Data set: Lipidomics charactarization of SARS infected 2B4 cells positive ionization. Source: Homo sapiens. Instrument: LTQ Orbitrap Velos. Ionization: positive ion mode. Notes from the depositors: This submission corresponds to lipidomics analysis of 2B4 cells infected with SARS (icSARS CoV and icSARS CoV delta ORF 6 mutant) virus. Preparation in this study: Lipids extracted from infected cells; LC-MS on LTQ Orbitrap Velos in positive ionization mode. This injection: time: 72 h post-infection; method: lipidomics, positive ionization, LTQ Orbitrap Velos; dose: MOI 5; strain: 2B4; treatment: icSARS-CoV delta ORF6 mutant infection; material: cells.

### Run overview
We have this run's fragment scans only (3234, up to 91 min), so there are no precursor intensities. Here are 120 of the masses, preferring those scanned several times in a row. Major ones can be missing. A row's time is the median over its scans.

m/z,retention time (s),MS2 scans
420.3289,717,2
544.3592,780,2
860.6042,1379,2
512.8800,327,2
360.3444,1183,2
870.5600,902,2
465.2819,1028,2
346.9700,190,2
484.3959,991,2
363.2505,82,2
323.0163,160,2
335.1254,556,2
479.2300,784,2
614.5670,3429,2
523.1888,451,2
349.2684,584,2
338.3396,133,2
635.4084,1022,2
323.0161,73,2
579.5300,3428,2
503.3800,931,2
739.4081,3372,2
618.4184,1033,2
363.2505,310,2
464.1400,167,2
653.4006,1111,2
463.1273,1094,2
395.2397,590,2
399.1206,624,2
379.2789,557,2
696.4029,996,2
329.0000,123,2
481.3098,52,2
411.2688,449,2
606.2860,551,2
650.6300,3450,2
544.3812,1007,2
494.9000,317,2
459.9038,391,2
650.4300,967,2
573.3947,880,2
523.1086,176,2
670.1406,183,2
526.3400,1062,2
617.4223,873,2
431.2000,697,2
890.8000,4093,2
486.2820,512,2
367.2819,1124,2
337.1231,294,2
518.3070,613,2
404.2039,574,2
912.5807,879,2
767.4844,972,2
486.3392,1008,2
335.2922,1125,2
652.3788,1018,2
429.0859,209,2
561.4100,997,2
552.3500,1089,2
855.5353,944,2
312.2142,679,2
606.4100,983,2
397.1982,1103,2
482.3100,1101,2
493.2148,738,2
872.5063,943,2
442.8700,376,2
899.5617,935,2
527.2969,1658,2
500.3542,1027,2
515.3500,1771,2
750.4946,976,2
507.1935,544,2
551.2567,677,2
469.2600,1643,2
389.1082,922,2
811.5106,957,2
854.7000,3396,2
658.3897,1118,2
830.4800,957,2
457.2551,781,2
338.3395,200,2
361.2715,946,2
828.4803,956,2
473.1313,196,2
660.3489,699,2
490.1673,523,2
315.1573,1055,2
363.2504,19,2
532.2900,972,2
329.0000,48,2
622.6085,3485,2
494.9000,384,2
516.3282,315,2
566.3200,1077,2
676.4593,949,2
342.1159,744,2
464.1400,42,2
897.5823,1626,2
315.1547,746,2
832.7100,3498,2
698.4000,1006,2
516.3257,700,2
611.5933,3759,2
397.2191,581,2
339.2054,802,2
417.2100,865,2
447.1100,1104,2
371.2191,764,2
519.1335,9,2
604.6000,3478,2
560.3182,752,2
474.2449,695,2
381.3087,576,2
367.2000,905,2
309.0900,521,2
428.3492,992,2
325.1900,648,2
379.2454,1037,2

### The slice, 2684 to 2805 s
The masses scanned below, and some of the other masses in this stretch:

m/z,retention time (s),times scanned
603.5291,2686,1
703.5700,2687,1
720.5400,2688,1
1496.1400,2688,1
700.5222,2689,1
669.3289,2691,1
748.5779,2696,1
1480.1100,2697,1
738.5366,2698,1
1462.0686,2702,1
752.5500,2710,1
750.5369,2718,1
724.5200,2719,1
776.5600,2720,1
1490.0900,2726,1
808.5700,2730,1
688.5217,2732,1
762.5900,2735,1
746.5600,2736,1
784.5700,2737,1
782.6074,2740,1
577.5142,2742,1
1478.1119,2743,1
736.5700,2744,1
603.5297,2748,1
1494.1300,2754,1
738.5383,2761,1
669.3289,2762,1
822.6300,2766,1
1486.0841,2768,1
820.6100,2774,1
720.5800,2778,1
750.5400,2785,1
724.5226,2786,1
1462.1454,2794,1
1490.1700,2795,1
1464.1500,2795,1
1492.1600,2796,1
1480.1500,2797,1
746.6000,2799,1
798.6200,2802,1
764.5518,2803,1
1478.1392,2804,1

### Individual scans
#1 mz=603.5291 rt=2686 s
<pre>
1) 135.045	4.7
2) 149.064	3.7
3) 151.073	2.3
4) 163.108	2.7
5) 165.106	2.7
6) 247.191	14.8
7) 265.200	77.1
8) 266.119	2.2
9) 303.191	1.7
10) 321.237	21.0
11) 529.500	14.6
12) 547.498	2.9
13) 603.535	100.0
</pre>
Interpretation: Best ion formula, uncertain: C39H71O4+. This scan alone may not settle the call.

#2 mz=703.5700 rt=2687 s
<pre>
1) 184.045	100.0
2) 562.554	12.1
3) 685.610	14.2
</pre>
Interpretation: Losses from the precursor: C2H8NO4P to 562.554. Ranked ion formulas (unconfirmed): C39H80N2O6P+, score 0.11.

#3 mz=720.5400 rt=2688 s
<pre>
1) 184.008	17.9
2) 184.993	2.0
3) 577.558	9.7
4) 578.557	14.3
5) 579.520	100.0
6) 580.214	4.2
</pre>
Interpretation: Losses from the precursor: C2H8NO4P to 579.520. Ranked ion formulas (unconfirmed): C42H74NO8+, score 0.10.

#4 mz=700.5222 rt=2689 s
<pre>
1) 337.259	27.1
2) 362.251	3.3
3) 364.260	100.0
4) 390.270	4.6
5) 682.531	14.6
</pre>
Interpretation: Best ion formula, uncertain: C39H75NO7P+. This scan alone may not settle the call.

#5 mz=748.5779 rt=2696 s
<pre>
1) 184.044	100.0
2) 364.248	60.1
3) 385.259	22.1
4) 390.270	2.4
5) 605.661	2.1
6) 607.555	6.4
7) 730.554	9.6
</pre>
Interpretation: Ranked ion formulas (unconfirmed): C41H83NO8P+, score 0.32.

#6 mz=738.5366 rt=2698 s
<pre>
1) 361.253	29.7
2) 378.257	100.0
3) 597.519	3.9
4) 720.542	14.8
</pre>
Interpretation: Best ion formula, uncertain: C42H77NO7P+. This scan alone may not settle the call.

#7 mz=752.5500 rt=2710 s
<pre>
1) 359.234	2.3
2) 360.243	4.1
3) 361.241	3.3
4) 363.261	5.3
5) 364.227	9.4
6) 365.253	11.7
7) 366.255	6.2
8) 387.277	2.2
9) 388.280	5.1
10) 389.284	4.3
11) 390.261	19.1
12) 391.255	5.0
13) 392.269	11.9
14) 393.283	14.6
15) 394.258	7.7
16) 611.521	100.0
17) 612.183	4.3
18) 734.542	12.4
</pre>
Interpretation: Losses from the precursor: H2O to 734.542. Ranked ion formulas (unconfirmed): C43H79NO7P+, score 0.62; C41H80NNaO7P+, score 0.10. If right, neutral C43H78NO7P, [M+H]+. If C43H79NO7P+: assigned product ions: 734.542 C43H77NO6P+, 390.261 C23H36NO4+.

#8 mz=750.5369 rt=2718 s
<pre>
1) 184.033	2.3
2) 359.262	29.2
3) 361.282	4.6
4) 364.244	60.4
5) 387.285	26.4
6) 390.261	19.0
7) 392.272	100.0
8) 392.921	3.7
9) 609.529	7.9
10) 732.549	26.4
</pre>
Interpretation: Best ion formula, uncertain: C43H77NO7P+.
Peaks:
- 361.282 C20H42O3P+
- 387.285 C25H39O3+
- 390.261 C23H36NO4+

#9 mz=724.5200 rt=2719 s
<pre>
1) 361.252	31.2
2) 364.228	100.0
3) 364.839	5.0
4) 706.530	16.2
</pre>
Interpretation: Best ion formula, uncertain: C41H75NO7P+. This scan alone may not settle the call.

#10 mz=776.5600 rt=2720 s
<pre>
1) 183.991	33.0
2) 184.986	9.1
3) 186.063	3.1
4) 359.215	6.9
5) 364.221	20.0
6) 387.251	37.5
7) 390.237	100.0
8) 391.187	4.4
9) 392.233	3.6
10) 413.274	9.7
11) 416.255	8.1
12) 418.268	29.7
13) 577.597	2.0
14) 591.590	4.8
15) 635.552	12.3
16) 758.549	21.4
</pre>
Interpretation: Best ion formula, uncertain: C45H79NO7P+. This scan alone may not settle the call.
Peaks:
- 758.549 C45H77NO6P+ loss of H2O

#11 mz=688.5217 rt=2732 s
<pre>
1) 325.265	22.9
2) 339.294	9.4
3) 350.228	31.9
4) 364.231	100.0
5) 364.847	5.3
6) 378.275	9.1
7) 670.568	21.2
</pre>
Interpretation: Composition C38H75NO7P+; not identified further. This scan alone may not settle the call.

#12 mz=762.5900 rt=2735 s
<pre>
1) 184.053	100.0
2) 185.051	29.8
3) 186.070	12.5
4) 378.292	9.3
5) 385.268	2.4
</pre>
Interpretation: Tentatively the lipid PC 34:0 (C42H84NO8P, [M+H]+). This scan alone may not settle the call.

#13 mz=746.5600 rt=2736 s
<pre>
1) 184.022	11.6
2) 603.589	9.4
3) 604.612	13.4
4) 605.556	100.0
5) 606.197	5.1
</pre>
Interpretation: Best ion formula, uncertain: C41H81NO8P+. This scan alone may not settle the call.
Peaks:
- 184.022 C7H6NO5+
- 605.556 C36H78O4P+

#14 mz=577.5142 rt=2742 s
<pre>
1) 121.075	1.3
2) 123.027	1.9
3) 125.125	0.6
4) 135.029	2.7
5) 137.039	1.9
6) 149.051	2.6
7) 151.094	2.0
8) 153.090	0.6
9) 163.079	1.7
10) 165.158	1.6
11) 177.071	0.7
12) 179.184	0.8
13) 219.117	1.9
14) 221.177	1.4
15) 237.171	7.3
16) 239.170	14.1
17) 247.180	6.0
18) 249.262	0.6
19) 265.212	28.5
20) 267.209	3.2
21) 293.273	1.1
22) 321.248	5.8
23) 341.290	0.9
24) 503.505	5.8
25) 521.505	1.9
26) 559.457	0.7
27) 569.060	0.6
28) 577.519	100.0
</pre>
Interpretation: Best ion formula, uncertain: C37H69O4+. This scan alone may not settle the call.

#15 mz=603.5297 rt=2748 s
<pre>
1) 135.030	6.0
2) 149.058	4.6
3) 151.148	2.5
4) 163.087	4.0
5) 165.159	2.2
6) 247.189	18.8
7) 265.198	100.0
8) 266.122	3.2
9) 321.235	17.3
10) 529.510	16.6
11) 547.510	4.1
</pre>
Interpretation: Composition C39H71O4+; not identified further. This scan alone may not settle the call.

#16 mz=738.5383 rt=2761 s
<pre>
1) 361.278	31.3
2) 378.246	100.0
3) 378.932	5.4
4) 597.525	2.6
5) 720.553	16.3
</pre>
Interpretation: Best ion formula, uncertain: C42H77NO7P+. This scan alone may not settle the call.

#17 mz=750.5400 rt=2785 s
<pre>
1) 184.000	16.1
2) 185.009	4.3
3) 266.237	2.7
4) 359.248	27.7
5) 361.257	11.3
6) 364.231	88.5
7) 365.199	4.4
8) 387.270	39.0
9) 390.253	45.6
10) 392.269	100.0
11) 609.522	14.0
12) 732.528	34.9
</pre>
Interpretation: Best ion formula, uncertain: C43H77NO7P+. Class: Glycerophospholipids.
Peaks:
- 609.522 C41H69O3+
- 732.528 C43H75NO6P+ loss of H2O

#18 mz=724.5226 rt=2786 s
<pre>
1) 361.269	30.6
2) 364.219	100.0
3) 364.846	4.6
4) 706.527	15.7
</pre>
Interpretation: Composition C41H75NO7P+; not identified further. Class: Glycerophospholipids. This scan alone may not settle the call.
Peaks:
- 361.269 C23H37O3+

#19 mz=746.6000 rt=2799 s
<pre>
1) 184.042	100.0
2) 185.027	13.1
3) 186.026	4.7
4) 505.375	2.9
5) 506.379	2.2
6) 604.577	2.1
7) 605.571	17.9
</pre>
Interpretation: Best ion formula, uncertain: C42H85NO7P+. This scan alone may not settle the call.

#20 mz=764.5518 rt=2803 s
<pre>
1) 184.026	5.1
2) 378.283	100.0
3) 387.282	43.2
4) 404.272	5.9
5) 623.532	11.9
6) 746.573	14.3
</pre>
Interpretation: Best ion formula, uncertain: C44H79NO7P+. This scan alone may not settle the call.

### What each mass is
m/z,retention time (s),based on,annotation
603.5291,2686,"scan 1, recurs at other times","tentatively C39H71O4+ (perhaps background, or a peak's tail)"
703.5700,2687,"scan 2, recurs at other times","unknown (perhaps background, or a peak's tail)"
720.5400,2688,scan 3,unknown
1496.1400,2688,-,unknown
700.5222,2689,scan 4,tentatively C39H75NO7P+
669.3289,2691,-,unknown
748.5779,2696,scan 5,unknown
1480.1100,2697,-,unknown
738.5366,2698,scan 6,tentatively C42H77NO7P+
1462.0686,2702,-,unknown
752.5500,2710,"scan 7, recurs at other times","unknown (perhaps background, or a peak's tail)"
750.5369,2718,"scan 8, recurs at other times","tentatively C43H77NO7P+ (perhaps background, or a peak's tail)"
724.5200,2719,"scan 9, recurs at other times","tentatively C41H75NO7P+ (perhaps background, or a peak's tail)"
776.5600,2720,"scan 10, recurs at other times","tentatively C45H79NO7P+ (perhaps background, or a peak's tail)"
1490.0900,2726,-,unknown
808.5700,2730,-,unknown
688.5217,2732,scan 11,probably C38H75NO7P+
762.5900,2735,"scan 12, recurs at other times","tentatively PC 34:0, C42H84NO8P [M+H]+ (perhaps background, or a peak's tail)"
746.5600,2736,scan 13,tentatively C41H81NO8P+
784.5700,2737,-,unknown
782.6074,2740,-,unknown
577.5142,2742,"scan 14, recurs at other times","tentatively C37H69O4+ (perhaps background, or a peak's tail)"
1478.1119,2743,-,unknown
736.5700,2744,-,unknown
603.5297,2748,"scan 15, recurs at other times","probably C39H71O4+ (perhaps background, or a peak's tail)"
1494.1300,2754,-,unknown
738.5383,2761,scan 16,tentatively C42H77NO7P+
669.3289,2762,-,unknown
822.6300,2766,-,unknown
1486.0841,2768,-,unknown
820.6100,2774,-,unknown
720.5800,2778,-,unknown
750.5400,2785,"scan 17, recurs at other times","tentatively C43H77NO7P+ (perhaps background, or a peak's tail)"
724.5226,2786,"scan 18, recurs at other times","probably C41H75NO7P+ (perhaps background, or a peak's tail)"
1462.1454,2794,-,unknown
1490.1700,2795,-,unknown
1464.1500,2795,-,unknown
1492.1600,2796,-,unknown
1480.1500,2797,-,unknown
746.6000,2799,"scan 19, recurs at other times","tentatively C42H85NO7P+ (perhaps background, or a peak's tail)"
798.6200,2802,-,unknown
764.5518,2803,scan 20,tentatively C44H79NO7P+
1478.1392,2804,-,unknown